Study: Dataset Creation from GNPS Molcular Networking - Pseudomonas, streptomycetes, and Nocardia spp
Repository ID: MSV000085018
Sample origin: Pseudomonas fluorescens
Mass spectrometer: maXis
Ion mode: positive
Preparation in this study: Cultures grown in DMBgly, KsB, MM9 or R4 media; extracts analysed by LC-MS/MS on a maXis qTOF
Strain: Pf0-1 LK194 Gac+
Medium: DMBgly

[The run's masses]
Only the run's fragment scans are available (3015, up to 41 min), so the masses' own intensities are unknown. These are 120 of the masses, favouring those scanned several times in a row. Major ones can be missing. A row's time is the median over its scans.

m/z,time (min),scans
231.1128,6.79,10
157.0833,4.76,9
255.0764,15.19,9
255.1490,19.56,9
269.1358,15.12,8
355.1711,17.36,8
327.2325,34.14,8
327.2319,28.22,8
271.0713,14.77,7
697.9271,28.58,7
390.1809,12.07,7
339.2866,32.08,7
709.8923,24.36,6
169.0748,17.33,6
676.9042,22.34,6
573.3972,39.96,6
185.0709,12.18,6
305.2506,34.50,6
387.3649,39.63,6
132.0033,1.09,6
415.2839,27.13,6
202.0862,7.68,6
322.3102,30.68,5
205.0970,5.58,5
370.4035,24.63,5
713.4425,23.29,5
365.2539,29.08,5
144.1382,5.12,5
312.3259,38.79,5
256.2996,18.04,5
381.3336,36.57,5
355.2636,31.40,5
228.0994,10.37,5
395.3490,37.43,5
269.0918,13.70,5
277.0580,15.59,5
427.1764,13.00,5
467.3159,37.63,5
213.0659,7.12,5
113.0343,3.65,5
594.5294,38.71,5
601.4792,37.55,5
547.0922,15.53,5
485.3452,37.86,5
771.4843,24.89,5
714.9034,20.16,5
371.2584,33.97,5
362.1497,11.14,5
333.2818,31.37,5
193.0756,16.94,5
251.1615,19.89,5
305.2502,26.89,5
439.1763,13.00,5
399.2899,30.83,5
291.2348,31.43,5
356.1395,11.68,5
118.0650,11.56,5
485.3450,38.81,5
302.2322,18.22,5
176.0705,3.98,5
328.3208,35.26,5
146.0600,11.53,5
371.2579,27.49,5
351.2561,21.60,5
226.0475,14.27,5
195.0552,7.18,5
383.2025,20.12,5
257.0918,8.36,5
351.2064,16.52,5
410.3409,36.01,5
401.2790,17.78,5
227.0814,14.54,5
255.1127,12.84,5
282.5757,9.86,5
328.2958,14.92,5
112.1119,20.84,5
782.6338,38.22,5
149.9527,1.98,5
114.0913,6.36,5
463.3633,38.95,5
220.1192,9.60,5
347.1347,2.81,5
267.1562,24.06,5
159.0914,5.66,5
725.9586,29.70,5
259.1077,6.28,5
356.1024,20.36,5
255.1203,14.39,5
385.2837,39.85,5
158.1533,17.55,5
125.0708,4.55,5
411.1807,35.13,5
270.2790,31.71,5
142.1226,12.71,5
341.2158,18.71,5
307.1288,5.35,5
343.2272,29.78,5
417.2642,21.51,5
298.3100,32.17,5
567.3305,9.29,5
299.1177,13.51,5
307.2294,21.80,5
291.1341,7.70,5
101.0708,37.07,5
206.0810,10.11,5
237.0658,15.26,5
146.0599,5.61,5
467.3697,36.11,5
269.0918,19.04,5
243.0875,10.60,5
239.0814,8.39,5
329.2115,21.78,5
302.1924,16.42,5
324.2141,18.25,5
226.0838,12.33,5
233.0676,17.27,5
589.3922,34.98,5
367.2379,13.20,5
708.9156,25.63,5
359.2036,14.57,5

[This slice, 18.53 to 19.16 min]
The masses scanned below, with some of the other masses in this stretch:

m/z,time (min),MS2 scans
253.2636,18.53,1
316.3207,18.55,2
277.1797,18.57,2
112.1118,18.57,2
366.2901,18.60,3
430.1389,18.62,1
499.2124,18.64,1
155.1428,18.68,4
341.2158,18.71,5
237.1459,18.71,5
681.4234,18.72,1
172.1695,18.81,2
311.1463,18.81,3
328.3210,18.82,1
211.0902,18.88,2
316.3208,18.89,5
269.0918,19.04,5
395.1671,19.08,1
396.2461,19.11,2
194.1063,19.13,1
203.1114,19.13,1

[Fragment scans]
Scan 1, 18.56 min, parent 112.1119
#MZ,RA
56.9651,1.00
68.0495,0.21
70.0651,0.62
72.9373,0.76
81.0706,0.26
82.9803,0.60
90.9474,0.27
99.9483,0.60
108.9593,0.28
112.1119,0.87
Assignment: Ion C7H14N+, likely [M+H]+ of C7H13N; structure open. Some main peaks are unassigned, so the spectrum may be mixed.

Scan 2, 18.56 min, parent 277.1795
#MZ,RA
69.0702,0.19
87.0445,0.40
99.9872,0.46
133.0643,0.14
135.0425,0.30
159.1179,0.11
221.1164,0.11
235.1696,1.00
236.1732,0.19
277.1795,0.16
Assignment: Composition C17H25O3+; not identified further.
Annotated peaks: 277.1795 precursor; 235.1696 C15H23O2+; 159.1179 C12H15+; 133.0643 C9H9O+; 87.0445 C4H7O2+; 69.0702 C5H9+

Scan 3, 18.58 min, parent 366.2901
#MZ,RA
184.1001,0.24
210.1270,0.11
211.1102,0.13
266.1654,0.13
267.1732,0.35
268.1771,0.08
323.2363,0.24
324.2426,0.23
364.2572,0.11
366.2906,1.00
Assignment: Ranked ion formulas (unconfirmed): C24H36N3+ 0.35.

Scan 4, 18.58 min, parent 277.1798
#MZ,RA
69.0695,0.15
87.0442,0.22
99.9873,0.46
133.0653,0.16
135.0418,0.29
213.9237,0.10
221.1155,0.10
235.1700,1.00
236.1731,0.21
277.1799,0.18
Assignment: Composition C17H25O3+; not identified further.
Ranked candidates for C17H24O3 [M+H]+: Onchidal, C=C1CCCC(C)(C)C1CC=C(C=O)C=COC(C)=O, p=0.20; not listed, p=0.80
Annotated peaks: 277.1799 precursor; 235.1700 C15H23O2+; 133.0653 C9H9O+; 87.0442 C4H7O2+; 69.0695 C5H9+

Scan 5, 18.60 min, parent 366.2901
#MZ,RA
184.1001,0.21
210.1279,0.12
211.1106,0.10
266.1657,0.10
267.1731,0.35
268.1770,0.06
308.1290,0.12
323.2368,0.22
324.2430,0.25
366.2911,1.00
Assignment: Mass differences fit C3H6 to 324.2430. Ranked ion formulas (unconfirmed): C24H36N3+ 0.41.

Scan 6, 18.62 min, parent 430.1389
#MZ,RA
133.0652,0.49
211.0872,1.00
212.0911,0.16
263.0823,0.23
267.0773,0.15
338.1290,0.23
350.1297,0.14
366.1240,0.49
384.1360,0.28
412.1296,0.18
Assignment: Ion C24H20N3O5+, likely [M+H]+ of C24H19N3O5; structure open.
Annotated peaks: 412.1296 C24H18N3O4+; 384.1360 C23H18N3O3+; 366.1240 C23H16N3O2+; 350.1297 C23H16N3O+; 338.1290 C22H16N3O+; 267.0773 C15H11N2O3+; 263.0823 C16H11N2O2+; 211.0872 C13H11N2O+; 133.0652 C9H9O+

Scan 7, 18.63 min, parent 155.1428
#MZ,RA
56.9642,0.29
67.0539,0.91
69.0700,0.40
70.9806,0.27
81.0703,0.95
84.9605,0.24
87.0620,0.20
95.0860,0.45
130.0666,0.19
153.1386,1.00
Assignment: Composition C10H19O+; not identified further. Some main peaks are unassigned, so the spectrum may be mixed.

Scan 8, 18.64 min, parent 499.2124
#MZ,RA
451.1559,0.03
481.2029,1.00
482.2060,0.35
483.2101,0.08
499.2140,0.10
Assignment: Best ion formula, uncertain: C32H27N4O2+.
Annotated peaks: 499.2140 precursor; 481.2029 C32H25N4O+

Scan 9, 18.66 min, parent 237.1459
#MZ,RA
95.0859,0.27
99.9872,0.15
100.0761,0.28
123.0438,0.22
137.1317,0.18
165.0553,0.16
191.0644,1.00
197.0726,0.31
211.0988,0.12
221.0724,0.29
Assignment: Best ion formula, uncertain: C12H22NaO3+. The call may need more than this one scan. Some main peaks are unassigned, so the spectrum may be mixed.

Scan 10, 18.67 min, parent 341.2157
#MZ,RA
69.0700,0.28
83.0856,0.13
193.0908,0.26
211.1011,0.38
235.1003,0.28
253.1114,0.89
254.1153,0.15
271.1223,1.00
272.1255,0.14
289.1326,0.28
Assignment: Likely metal adduct ion.

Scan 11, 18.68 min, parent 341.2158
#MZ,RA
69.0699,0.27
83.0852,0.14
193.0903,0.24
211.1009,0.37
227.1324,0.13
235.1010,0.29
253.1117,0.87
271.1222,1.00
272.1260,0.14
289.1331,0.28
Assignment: Likely metal adduct ion.

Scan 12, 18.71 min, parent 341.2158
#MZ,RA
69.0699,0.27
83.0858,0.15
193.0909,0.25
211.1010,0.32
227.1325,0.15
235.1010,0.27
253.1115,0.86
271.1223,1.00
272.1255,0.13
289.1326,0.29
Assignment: Likely metal adduct ion.

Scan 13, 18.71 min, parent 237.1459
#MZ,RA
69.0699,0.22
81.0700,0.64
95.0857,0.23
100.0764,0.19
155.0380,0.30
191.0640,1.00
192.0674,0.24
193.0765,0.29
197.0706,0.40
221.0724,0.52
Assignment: Best ion formula, uncertain: C12H22NaO3+. The call may need more than this one scan. Some main peaks are unassigned, so the spectrum may be mixed.

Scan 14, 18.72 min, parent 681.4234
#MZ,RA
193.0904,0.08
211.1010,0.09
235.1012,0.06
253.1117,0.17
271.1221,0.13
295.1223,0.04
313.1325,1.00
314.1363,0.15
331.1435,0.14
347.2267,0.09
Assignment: Ranked ion formulas (unconfirmed): C34H67O9P2+ 0.12.

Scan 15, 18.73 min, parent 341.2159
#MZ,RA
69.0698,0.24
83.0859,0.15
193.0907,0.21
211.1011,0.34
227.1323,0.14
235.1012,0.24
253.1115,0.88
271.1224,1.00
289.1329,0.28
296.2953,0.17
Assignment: Likely metal adduct ion.

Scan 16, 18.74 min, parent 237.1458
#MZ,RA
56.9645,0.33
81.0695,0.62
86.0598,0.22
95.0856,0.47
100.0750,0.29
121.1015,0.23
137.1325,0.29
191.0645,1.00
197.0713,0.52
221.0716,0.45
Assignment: Best ion formula, uncertain: C12H22NaO3+. The call may need more than this one scan. Some main peaks are unassigned, so the spectrum may be mixed.

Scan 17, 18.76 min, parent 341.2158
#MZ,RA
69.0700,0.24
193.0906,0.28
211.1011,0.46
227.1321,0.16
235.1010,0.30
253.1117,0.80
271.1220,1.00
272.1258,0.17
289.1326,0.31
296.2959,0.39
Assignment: Likely metal adduct ion.

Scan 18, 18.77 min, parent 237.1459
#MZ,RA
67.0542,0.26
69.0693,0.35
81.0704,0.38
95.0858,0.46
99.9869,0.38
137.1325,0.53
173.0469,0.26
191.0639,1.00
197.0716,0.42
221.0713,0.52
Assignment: Best ion formula, uncertain: C12H22NaO3+. The call may need more than this one scan. Some main peaks are unassigned, so the spectrum may be mixed.

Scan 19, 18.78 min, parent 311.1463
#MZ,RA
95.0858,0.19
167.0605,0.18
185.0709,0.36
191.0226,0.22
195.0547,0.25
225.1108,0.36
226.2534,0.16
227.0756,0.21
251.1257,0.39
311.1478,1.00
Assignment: Best ion formula, uncertain: C14H24NaO6+.

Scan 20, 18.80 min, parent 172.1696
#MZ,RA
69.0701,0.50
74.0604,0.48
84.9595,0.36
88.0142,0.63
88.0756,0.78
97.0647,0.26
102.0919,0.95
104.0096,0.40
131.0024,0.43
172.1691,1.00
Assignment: Ion C10H22NO+, likely [M+H]+ of C10H21NO; structure open.

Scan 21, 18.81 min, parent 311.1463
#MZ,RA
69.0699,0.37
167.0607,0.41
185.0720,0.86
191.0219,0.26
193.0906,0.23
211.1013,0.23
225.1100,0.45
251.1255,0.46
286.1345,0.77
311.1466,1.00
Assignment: Best ion formula, uncertain: C14H24NaO6+. This scan alone may not settle the call. Some main peaks are unassigned, so the spectrum may be mixed.

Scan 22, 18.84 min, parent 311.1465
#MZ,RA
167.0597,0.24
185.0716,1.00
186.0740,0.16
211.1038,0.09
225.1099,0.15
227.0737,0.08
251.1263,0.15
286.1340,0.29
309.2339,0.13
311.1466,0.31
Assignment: Best ion formula, uncertain: C14H24NaO6+. This scan alone may not settle the call. Some main peaks are unassigned, so the spectrum may be mixed.

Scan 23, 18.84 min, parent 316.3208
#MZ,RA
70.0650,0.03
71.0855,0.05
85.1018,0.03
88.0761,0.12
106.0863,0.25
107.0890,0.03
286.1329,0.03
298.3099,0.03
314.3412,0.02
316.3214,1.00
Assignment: Composition C19H42NO2+; not identified further.
Annotated peaks: 316.3214 precursor; 298.3099 C19H40NO+; 85.1018 C6H13+; 71.0855 C5H11+

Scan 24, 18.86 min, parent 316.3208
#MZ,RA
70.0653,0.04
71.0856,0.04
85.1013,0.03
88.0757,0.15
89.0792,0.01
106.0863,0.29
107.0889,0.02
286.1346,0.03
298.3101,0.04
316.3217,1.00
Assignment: Composition C19H42NO2+; not identified further.
Annotated peaks: 316.3217 precursor; 298.3101 C19H40NO+; 85.1013 C6H13+; 71.0856 C5H11+

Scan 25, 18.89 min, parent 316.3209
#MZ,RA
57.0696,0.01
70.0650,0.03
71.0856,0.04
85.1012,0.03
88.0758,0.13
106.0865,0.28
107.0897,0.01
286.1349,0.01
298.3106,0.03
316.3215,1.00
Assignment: Composition C19H42NO2+; not identified further.
Annotated peaks: 316.3215 precursor; 298.3106 C19H40NO+; 85.1012 C6H13+; 71.0856 C5H11+

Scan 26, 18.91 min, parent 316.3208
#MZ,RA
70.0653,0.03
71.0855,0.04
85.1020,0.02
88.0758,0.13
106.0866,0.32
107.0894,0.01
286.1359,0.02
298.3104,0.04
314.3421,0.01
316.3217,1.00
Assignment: Composition C19H42NO2+; not identified further.
Annotated peaks: 316.3217 precursor; 298.3104 C19H40NO+; 85.1020 C6H13+; 71.0855 C5H11+

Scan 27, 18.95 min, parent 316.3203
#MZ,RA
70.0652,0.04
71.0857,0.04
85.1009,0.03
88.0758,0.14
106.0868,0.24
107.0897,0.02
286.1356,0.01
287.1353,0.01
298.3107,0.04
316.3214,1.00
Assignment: Composition C19H42NO2+; not identified further.
Annotated peaks: 316.3214 precursor; 298.3107 C19H40NO+; 85.1009 C6H13+; 71.0857 C5H11+

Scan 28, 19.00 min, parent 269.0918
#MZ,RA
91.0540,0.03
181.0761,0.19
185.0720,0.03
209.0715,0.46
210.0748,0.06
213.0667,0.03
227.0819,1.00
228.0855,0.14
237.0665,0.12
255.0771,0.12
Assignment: Ion C15H13N2O3+, likely [M+H]+ of C15H12N2O3; structure open. Likely class: Harmala alkaloids.
Ranked candidates for C15H12N2O3 [M+H]+: COC(=O)c1cc2c([nH]c3ccccc32)c(C(C)=O)n1, p=0.14; COC(=O)c1cc2c([nH]c3ccccc32)c(C=CO)n1 (in silico), p=0.09; COC(=O)c1nc(C=O)c2[nH]c3ccccc3c2c1C, p=0.06; not listed, p=0.71
Annotated peaks: 255.0771 C14H11N2O3+; 237.0665 C14H9N2O2+; 227.0819 C13H11N2O2+; 209.0715 C13H9N2O+; 181.0761 C12H9N2+

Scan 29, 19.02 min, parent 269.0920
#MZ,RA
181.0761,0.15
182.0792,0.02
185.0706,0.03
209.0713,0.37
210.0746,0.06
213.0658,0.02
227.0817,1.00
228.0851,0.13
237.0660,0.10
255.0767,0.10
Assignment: Composition C15H13N2O3+; not identified further. Likely class: Harmala alkaloids.
Annotated peaks: 255.0767 C14H11N2O3+; 237.0660 C14H9N2O2+; 227.0817 C13H11N2O2+; 209.0713 C13H9N2O+; 181.0761 C12H9N2+

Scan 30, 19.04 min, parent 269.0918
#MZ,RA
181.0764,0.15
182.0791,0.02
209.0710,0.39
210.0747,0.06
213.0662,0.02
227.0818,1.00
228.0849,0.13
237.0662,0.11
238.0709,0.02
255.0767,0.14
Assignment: Ion C15H13N2O3+, likely [M+H]+ of C15H12N2O3; structure open. Likely class: Harmala alkaloids.
Ranked candidates for C15H12N2O3 [M+H]+: COC(=O)c1cc2c([nH]c3ccccc32)c(C(C)=O)n1, p=0.14; COC(=O)c1cc2c([nH]c3ccccc32)c(C=CO)n1 (in silico), p=0.09; COC(=O)c1nc(C=O)c2[nH]c3ccccc3c2c1C, p=0.06; not listed, p=0.71
Annotated peaks: 255.0767 C14H11N2O3+; 237.0662 C14H9N2O2+; 227.0818 C13H11N2O2+; 209.0710 C13H9N2O+; 181.0764 C12H9N2+

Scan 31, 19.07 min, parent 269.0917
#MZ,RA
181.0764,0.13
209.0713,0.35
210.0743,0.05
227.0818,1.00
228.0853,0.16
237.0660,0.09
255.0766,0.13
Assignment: Composition C15H13N2O3+; not identified further. Likely class: Harmala alkaloids.
Annotated peaks: 255.0766 C14H11N2O3+; 237.0660 C14H9N2O2+; 227.0818 C13H11N2O2+; 209.0713 C13H9N2O+; 181.0764 C12H9N2+

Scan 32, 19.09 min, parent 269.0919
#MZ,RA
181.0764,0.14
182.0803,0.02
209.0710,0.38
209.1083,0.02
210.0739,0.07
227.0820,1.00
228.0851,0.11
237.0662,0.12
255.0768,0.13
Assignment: Ion C15H13N2O3+, likely [M+H]+ of C15H12N2O3; structure open. Likely class: Harmala alkaloids.
Ranked candidates for C15H12N2O3 [M+H]+: COC(=O)c1cc2c([nH]c3ccccc32)c(C(C)=O)n1, p=0.14; COC(=O)c1cc2c([nH]c3ccccc32)c(C=CO)n1 (in silico), p=0.09; COC(=O)c1nc(C=O)c2[nH]c3ccccc3c2c1C, p=0.06; not listed, p=0.71
Annotated peaks: 255.0768 C14H11N2O3+; 237.0662 C14H9N2O2+; 227.0820 C13H11N2O2+; 209.0710 C13H9N2O+; 181.0764 C12H9N2+

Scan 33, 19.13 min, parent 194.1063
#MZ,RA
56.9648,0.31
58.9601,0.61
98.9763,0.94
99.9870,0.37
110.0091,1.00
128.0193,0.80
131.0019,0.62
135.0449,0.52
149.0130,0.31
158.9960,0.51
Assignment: No confident match or formula.

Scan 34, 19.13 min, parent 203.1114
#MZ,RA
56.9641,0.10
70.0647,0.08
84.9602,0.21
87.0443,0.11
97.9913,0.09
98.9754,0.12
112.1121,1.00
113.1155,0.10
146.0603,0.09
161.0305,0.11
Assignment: Fragments with one fitting formula: 87.0443 C4H7O2+, 70.0647 C4H8N+.

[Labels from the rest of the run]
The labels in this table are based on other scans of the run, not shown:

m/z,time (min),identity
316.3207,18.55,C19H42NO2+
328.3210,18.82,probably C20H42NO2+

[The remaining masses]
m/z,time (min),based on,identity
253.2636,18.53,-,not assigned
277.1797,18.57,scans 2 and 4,C17H25O3+
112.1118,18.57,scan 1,probably C7H13N [M+H]+ (the spectrum may be mixed)
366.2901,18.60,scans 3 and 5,not assigned
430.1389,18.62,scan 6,probably C24H19N3O5 [M+H]+
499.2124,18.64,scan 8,tentatively C32H27N4O2+
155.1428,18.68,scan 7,probably C10H19O+ (the spectrum may be mixed)
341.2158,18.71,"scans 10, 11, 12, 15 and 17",probably a metal adduct ion
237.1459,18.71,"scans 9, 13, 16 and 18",tentatively C12H22NaO3+ (the spectrum may be mixed)
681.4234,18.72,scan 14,not assigned
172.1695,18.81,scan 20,probably C10H21NO [M+H]+
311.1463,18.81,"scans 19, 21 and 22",tentatively C14H24NaO6+
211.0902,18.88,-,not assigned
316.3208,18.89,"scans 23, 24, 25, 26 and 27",C19H42NO2+
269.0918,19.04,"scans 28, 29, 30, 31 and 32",probably C15H12N2O3 [M+H]+
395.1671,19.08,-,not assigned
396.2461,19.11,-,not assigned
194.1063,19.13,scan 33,not assigned
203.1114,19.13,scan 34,not assigned